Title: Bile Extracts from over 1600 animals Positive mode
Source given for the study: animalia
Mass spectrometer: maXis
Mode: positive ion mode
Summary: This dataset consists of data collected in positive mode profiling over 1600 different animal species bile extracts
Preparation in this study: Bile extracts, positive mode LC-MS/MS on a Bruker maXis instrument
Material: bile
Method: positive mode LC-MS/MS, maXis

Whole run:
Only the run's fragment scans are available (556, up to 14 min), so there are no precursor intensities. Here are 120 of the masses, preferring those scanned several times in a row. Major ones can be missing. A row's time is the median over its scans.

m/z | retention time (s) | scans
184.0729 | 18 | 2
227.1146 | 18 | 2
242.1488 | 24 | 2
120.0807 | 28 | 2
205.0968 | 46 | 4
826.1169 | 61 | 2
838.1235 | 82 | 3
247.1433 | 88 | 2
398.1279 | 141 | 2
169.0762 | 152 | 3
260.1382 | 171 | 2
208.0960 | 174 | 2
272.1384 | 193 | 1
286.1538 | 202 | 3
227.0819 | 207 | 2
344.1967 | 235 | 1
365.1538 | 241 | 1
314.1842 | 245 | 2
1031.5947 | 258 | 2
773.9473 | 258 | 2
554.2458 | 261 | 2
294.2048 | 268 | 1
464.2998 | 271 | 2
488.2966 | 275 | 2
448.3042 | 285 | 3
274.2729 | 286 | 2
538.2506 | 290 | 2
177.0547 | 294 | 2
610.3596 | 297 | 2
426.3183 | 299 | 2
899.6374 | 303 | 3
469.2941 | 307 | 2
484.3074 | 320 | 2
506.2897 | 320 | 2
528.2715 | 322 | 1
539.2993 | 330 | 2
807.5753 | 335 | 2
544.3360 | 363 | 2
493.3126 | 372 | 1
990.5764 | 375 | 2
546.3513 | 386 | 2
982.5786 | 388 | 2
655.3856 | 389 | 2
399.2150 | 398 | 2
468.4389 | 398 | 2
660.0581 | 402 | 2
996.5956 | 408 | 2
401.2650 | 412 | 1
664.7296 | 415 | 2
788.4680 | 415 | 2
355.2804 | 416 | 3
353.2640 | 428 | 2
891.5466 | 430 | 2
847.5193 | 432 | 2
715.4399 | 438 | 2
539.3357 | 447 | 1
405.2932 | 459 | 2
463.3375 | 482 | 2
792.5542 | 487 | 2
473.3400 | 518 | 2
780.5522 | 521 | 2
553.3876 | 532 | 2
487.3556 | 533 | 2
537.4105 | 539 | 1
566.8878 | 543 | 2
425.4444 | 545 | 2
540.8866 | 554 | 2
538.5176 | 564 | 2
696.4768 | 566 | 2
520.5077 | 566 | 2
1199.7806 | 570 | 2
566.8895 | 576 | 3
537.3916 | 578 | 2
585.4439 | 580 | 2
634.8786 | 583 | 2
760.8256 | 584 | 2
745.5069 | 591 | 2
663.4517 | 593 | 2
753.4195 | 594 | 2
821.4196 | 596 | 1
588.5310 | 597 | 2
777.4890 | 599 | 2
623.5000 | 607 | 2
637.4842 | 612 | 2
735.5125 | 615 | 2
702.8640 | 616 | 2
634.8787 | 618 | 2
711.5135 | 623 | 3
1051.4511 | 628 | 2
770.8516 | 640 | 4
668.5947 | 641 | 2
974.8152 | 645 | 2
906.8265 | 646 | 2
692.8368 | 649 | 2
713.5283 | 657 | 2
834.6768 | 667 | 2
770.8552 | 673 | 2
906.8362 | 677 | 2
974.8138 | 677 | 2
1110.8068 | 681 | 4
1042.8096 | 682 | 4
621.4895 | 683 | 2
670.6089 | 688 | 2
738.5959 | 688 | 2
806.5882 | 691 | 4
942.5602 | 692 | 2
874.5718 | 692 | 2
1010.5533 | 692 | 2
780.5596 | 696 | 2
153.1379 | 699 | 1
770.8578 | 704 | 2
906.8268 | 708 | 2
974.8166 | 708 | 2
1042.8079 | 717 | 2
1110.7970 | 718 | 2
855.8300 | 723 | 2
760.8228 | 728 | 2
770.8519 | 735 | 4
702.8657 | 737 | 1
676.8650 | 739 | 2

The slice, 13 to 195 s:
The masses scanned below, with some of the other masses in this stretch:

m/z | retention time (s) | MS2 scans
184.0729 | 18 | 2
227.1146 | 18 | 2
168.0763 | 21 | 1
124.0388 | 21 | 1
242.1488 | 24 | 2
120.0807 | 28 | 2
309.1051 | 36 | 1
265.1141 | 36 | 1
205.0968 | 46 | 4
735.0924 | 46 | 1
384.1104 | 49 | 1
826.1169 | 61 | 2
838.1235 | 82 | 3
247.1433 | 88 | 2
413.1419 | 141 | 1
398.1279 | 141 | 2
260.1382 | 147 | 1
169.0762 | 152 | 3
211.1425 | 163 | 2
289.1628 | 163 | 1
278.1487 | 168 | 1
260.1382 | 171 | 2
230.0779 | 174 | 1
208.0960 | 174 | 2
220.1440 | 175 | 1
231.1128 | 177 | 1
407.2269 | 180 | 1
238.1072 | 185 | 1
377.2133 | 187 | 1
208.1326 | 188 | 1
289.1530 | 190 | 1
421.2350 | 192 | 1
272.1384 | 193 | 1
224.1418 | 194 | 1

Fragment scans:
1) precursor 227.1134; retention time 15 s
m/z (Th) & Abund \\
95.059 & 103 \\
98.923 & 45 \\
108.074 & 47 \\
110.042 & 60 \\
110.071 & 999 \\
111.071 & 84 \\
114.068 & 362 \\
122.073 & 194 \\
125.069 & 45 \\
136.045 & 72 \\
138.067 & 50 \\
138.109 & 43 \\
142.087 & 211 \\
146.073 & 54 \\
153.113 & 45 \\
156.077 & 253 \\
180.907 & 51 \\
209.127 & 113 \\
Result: Formula C9H14N4O3, ion [M+H]+. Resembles Carnosine (NCCC(=O)NC(Cc1cnc[nH]1)C(=O)O) but not peak for peak; possibly an isomer. Compound class: Organic acids and derivatives / Peptidomimetics.
Fragment ions:
156.077 C6H10N3O2+
110.071 C5H8N3+
95.059 C5H7N2+

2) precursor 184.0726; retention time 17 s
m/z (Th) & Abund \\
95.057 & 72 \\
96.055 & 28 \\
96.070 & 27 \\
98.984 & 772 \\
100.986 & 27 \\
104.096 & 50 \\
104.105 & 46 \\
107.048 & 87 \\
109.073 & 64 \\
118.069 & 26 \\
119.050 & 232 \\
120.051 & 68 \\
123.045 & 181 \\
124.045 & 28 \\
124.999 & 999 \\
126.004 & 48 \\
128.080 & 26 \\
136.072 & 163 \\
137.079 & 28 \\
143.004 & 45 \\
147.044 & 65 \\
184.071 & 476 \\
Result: Composition C5H15NO4P+; not identified further.
Fragment ions:
184.071 C5H15NO4P+ precursor
124.999 C2H6O4P+
98.984 H4O4P+

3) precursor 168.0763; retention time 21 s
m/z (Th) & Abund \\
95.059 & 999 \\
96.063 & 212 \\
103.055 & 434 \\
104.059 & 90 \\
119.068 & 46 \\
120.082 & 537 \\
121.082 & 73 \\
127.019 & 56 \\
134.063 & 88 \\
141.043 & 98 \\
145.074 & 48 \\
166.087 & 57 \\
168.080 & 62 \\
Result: [M+H]+ of C7H9N3O2: Spinacine, O=C(O)C1Cc2[nH]cnc2CN1, or an isomer much like it. Some main peaks are unassigned, so the spectrum may be mixed.

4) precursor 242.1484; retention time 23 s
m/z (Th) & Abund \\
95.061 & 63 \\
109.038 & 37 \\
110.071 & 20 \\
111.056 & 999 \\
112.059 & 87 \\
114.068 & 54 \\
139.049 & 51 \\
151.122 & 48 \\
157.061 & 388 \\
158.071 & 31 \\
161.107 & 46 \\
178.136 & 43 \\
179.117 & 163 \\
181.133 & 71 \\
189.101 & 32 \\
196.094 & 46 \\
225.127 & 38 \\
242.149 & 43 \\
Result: Ion C11H20N3O3+, likely [M+H]+ of C11H19N3O3; structure open.
Fragment ions:
242.149 C11H20N3O3+ precursor
181.133 C10H17N2O+
179.117 C10H15N2O+
161.107 C10H13N2+
157.061 C6H9N2O3+
151.122 C9H15N2+
139.049 C6H7N2O2+
111.056 C5H7N2O+
95.061 C5H7N2+
Candidates for C11H19N3O3 [M+H]+, with the chance of each:
0.58 leuhistin, CC(C)CC(N)C(O)(Cc1c[nH]cn1)C(=O)O
0.42 not listed

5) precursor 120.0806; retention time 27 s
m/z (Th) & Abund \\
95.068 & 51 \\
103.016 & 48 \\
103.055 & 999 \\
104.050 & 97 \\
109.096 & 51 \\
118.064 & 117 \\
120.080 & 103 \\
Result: Best ion formula, uncertain: C8H10N+. This scan alone may not settle the call.
Fragment ions:
120.080 C8H10N+ precursor
104.050 C7H6N+
103.055 C8H7+

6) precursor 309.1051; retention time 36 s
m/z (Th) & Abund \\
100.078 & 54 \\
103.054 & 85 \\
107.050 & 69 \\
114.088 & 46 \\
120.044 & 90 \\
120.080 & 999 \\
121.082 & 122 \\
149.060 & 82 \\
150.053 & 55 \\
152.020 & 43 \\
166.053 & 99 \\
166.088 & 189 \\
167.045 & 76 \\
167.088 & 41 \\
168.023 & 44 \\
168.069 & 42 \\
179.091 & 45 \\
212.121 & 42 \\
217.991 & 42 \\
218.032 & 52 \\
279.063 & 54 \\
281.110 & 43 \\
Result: Low-mass fragments fit 107.050 C7H7O+, 103.054 C8H7+.

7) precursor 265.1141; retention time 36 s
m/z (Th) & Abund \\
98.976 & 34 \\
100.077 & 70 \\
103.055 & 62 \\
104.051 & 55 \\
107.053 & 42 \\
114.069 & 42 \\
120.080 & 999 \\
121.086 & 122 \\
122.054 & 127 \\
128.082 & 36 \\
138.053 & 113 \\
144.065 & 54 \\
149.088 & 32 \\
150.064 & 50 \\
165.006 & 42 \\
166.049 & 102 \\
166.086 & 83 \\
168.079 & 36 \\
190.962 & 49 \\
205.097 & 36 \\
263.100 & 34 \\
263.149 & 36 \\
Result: Low-mass fragments fit 144.065 C6H10NO3+, 100.077 C5H10NO+.

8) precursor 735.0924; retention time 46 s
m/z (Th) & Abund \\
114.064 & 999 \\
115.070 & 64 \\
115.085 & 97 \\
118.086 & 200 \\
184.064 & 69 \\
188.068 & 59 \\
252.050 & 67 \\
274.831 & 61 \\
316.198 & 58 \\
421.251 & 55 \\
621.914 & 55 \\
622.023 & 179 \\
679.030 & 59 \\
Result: Low-mass fragments fit 118.086 C5H12NO2+, 115.085 C5H11N2O+.

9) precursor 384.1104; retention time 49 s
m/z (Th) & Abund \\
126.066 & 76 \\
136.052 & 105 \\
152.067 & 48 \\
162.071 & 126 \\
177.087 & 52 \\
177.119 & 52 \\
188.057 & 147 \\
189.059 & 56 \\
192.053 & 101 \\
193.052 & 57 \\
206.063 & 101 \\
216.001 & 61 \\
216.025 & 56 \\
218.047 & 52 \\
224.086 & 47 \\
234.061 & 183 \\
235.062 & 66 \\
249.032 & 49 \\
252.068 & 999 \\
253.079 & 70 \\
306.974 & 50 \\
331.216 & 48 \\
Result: Likely S-N6-succinyladenosine, O=C(O)CC(Nc1ncnc2c1ncn2C1OC(CO)C(O)C1O)C(=O)O (C14H17N5O8, [M+H]+). This scan alone may not settle the call.
Fragment ions:
253.079 C6H13N4O7+
224.086 C6H14N3O6+
216.025 C6H6N3O6+
188.057 C8H6N5O+
177.087 C6H13N2O4+
152.067 C3H10N3O4+
126.066 C5H8N3O+
Candidates for C14H17N5O8 [M+H]+, with the chance of each:
0.75 S-N6-succinyladenosine, O=C(O)CC(Nc1ncnc2c1ncn2C1OC(CO)C(O)C1O)C(=O)O
0.25 not listed

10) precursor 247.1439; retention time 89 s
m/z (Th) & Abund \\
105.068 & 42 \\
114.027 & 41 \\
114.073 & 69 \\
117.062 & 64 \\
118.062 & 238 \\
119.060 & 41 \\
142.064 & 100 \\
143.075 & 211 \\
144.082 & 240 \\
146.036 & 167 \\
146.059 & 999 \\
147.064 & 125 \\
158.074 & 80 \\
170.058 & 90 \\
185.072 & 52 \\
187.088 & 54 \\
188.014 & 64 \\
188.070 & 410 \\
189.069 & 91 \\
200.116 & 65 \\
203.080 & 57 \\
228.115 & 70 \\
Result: Best ion formula, uncertain: C14H19N2O2+. Another ion of the same compound would help confirm this.
Fragment ions:
203.080 C11H11N2O2+
188.070 C11H10NO2+
185.072 C11H9N2O+
146.059 C9H8NO+
144.082 C10H10N+
142.064 C10H8N+
119.060 C7H7N2+

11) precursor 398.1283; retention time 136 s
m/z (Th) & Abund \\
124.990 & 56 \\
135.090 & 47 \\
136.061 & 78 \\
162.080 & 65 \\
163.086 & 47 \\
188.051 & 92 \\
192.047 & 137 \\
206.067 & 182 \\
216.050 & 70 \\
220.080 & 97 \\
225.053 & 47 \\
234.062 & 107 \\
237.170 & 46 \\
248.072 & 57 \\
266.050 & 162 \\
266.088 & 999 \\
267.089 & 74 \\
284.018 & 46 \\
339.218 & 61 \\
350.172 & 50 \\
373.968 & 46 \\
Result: Ion C15H20N5O8+, likely [M+H]+ of C15H19N5O8; structure open. Class: Purine nucleosides.
Fragment ions:
266.088 C10H12N5O4+
266.050 C9H8N5O5+
220.080 C8H14NO6+
163.086 C9H11N2O+
135.090 C8H11N2+
Candidates for C15H19N5O8 [M+H]+, with the chance of each:
0.16 COC(=O)C(CC(=O)O)Nc1ncnc2c1ncn2C1OC(CO)C(O)C1O (in silico)
0.06 COC(=O)CC(Nc1ncnc2c1ncn2C1OC(CO)C(O)C1O)C(=O)O (in silico)
0.78 not listed

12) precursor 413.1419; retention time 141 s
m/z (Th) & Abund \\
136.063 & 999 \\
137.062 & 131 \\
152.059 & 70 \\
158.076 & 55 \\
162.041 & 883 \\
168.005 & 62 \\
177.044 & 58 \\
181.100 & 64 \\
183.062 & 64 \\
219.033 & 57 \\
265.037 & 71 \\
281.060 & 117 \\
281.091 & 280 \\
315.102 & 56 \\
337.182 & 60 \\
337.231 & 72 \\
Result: Tentatively N6-Threonylcarbamoyladenosine, CC(O)C(NC(=O)Nc1ncnc2c1ncn2C1OC(CO)C(O)C1O)C(=O)O (C15H20N6O8, [M+H]+). Class: Purine nucleosides.
Fragment ions:
315.102 C10H15N6O6+
Candidates for C15H20N6O8 [M+H]+, with the chance of each:
0.70 N6-Threonylcarbamoyladenosine, CC(O)C(NC(=O)Nc1ncnc2c1ncn2C1OC(CO)C(O)C1O)C(=O)O
0.30 not listed

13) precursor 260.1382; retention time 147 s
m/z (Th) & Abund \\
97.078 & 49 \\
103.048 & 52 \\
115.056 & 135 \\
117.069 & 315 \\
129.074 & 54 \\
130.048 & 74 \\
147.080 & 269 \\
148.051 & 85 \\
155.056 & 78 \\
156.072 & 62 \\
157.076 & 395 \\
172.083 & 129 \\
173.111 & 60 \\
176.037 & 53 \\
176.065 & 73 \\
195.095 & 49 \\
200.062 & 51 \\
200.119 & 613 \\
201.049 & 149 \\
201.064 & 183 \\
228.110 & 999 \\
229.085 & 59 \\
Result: Mass differences fit C3H9N to 201.064, C2H4O2 to 200.119.

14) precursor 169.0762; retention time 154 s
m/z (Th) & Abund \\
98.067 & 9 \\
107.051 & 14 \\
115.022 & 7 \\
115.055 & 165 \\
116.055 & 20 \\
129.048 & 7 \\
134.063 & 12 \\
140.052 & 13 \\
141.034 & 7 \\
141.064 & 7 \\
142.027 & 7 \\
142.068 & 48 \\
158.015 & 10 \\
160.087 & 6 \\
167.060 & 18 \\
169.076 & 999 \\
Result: Tentatively Norharman, c1ccc2c(c1)[nH]c1cnccc12 (C11H8N2, [M+H]+). Class: Indoles and derivatives. This scan alone may not settle the call.
Fragment ions:
169.076 C11H9N2+ precursor
115.055 C9H7+
Candidates for C11H8N2 [M+H]+, with the chance of each:
0.58 Norharman, c1ccc2c(c1)[nH]c1cnccc12
0.04 Carboline, c1ccc2c(c1)[nH]c1ncccc12
0.38 not listed

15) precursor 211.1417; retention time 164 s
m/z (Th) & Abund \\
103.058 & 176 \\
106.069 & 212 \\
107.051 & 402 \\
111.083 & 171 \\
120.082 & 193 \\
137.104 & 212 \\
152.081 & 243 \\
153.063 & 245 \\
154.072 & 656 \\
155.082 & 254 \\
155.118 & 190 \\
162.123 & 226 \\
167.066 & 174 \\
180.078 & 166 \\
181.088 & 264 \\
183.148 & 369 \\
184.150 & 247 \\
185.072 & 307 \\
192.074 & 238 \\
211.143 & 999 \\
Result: Composition C11H19N2O2+; not identified further. This scan alone may not settle the call.

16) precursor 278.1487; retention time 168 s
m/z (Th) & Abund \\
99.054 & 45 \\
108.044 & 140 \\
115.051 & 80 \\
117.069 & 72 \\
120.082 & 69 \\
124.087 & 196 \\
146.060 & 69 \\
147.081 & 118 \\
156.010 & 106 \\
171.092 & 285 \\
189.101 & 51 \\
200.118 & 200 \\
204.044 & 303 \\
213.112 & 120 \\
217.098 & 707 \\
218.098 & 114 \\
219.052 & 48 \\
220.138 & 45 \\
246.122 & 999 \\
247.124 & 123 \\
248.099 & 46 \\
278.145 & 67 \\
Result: Best ion formula, uncertain: C14H20N3O3+. Another ion of the same compound would help confirm this.
Fragment ions:
246.122 C13H16N3O2+
217.098 C12H13N2O2+
200.118 C12H14N3+
189.101 C11H13N2O+
171.092 C11H11N2+
147.081 C10H11O+
146.060 C9H8NO+
124.087 C6H10N3+
120.082 C8H10N+
117.069 C9H9+
115.051 C4H7N2O2+
108.044 C6H6NO+
99.054 C4H7N2O+

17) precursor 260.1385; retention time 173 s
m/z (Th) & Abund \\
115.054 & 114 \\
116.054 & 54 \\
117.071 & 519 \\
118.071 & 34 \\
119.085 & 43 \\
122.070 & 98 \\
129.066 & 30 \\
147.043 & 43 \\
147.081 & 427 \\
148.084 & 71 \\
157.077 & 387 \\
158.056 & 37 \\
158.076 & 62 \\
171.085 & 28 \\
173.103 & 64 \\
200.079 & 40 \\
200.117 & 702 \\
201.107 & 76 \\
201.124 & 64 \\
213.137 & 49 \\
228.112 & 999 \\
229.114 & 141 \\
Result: Best ion formula, uncertain: C14H18N3O2+.
Fragment ions:
228.112 C13H14N3O+
200.117 C12H14N3+
157.077 C10H9N2+
147.081 C10H11O+
122.070 C6H8N3+
119.085 C9H11+
117.071 C9H9+
115.054 C9H7+

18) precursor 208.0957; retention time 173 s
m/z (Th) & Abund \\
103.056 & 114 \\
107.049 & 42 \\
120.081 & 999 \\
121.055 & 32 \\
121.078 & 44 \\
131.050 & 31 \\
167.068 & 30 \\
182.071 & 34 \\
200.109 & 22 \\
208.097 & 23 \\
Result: Likely N-acetylphenylalanine, CC(=O)NC(Cc1ccccc1)C(=O)O (C11H13NO3, [M+H]+). Class: Carboxylic acids and derivatives. This scan alone may not settle the call.
Fragment ions:
208.097 C11H14NO3+ precursor
120.081 C8H10N+ phenylalanine immonium
107.049 C7H7O+
Candidates for C11H13NO3 [M+H]+, with the chance of each:
0.84 N-acetylphenylalanine, CC(=O)NC(Cc1ccccc1)C(=O)O
0.16 not listed

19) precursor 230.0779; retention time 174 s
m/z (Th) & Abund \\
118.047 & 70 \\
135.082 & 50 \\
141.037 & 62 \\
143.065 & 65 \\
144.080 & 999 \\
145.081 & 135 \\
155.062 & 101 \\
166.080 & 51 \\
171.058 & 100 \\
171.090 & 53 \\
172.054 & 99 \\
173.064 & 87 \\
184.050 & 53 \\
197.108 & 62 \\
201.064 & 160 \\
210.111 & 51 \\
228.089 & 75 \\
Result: Comes out with scan 18, and together they fit one molecule, C11H13NO3, as [M+H]+ there and [M+Na]+ here. Likely N-acetylphenylalanine, CC(=O)NC(Cc1ccccc1)C(=O)O (C11H13NO3, [M+Na]+). Class: Carboxylic acids and derivatives. Another ion of the same compound would help confirm this.
Fragment ions:
144.080 C10H10N+

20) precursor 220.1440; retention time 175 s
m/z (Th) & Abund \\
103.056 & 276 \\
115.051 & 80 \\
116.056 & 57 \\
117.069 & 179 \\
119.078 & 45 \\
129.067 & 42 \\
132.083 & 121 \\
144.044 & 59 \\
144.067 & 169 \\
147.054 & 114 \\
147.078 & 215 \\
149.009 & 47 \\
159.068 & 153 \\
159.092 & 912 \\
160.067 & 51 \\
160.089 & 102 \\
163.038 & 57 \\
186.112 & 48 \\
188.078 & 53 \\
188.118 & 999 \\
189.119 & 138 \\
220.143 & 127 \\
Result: Ranked ion formulas (unconfirmed): C12H18N3O+ 0.56. The first would be C12H17N3O as [M+H]+. Assuming C12H18N3O+: assigned ions: 188.118 C11H14N3+, 159.092 C10H11N2+, 147.054 C8H7N2O+, 117.069 C9H9+, 103.056 C8H7+. Mass differences fit CH4O to 188.118.

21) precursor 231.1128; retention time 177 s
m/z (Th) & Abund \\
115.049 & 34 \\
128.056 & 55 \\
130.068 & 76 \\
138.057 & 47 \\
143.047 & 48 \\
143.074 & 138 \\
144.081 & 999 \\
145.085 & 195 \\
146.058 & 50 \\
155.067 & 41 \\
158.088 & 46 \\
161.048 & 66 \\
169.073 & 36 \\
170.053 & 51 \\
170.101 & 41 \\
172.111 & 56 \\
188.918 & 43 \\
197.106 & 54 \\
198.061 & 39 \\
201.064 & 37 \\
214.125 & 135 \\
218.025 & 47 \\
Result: Ion C13H15N2O2+, likely [M+H]+ of C13H14N2O2; structure open. Class: Indoles and derivatives.
Fragment ions:
172.111 C12H14N+
144.081 C10H10N+

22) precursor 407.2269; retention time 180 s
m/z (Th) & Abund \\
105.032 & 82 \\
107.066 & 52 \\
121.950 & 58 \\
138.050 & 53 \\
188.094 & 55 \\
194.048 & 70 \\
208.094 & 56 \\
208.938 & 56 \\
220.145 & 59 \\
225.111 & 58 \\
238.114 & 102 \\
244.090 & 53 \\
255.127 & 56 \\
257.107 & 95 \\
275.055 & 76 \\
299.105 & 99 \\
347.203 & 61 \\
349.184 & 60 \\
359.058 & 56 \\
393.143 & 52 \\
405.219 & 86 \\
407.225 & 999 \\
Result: Composition C19H35O9+; not identified further. This scan alone may not settle the call.

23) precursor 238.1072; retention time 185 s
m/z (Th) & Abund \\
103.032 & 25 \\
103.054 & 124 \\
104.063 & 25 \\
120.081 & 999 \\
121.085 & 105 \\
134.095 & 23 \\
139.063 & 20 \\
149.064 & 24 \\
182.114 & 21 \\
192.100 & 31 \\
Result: Best structure, with high confidence: N-lactoyl-phenylalanine, CC(O)C(=O)NC(Cc1ccccc1)C(=O)O (C12H15NO4, [M+H]+). Class: Carboxylic acids and derivatives.
Fragment ions:
120.081 C8H10N+ phenylalanine immonium
103.054 C8H7+
Candidates for C12H15NO4 [M+H]+, with the chance of each:
0.90 N-lactoyl-phenylalanine, CC(O)C(=O)NC(Cc1ccccc1)C(=O)O
0.10 not listed

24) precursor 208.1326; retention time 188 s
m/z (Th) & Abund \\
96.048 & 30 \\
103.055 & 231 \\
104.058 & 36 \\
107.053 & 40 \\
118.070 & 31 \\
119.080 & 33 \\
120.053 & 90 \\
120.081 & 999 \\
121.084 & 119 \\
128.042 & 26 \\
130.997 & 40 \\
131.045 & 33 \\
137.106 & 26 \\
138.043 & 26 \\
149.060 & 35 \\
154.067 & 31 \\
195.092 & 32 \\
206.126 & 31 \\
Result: Composition C12H18NO2+; not identified further. Class: Carboxylic acids and derivatives.
Fragment ions:
120.081 C8H10N+
103.055 C8H7+

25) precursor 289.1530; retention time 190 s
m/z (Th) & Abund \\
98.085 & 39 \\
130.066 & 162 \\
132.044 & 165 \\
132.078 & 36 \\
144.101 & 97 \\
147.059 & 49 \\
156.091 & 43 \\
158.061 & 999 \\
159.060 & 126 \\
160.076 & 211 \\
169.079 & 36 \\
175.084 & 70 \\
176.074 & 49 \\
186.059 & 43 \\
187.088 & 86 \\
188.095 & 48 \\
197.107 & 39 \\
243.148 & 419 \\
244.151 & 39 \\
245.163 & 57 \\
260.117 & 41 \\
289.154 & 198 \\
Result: Ion C16H21N2O3+, likely [M+H]+ of C16H20N2O3; structure open. Class: Carboxylic acids and derivatives.
Fragment ions:
289.154 C16H21N2O3+ precursor
245.163 C15H21N2O+
243.148 C15H19N2O+
187.088 C11H11N2O+
160.076 C10H10NO+
158.061 C10H8NO+
144.101 C7H14NO2+
132.044 C8H6NO+
130.066 C9H8N+
Candidates for C16H20N2O3 [M+H]+, with the chance of each:
0.18 CC(C)CC1NC(C(=O)O)CC12C(=O)Nc1ccccc12 (in silico)
0.82 not listed

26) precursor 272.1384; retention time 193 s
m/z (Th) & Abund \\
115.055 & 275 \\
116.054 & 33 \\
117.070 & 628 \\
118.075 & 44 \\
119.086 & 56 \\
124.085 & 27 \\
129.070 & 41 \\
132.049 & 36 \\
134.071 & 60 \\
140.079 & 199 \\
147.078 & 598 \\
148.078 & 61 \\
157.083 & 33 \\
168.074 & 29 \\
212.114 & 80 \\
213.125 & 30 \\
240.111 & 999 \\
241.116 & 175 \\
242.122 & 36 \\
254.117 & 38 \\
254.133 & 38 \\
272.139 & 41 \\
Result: Ion C15H18N3O2+, likely [M+H]+ of C15H17N3O2; structure open.
Fragment ions:
272.139 C15H18N3O2+ precursor
240.111 C14H14N3O+
134.071 C7H8N3+
129.070 C10H9+
119.086 C9H11+
117.070 C9H9+
115.055 C9H7+

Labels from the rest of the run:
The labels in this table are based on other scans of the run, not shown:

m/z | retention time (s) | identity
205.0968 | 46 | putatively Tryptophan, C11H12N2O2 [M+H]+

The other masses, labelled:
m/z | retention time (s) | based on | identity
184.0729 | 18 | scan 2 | C5H15NO4P+
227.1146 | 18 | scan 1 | tentatively Carnosine or an isomer, C9H14N4O3 [M+H]+
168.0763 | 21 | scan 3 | likely Spinacine or an isomer, C7H9N3O2 [M+H]+ (the spectrum may be mixed)
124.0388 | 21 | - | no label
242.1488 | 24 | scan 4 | probably C11H19N3O3 [M+H]+
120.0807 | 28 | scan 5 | tentatively C8H10N+
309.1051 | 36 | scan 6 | no label
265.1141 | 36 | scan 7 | no label
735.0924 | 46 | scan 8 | no label
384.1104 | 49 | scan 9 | likely S-N6-succinyladenosine, C14H17N5O8 [M+H]+
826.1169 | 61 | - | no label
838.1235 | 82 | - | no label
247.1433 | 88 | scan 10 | tentatively C14H19N2O2+
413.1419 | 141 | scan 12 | tentatively N6-Threonylcarbamoyladenosine, C15H20N6O8 [M+H]+
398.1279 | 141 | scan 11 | probably C15H19N5O8 [M+H]+
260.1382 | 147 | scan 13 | no label
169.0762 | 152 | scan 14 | tentatively Norharman, C11H8N2 [M+H]+
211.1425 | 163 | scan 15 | probably C11H19N2O2+
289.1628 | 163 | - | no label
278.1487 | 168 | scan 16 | tentatively C14H20N3O3+
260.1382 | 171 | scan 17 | tentatively C14H18N3O2+
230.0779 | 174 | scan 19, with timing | probably [M+Na]+ of the molecule that gives 208.0960 (likely N-acetylphenylalanine)
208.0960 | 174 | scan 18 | likely N-acetylphenylalanine, C11H13NO3 [M+H]+
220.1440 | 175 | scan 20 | no label
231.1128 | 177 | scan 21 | probably C13H14N2O2 [M+H]+
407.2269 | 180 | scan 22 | probably C19H35O9+
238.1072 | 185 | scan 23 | N-lactoyl-phenylalanine, C12H15NO4 [M+H]+
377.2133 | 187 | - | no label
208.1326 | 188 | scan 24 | C12H18NO2+
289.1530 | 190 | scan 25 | probably C16H20N2O3 [M+H]+
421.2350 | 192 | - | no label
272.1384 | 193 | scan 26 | probably C15H17N3O2 [M+H]+
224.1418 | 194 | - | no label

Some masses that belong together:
- At 174 s, 2 masses probably come from one molecule, likely N-acetylphenylalanine (C11H13NO3): 208.0960 [M+H]+ and 230.0779 [M+Na]+.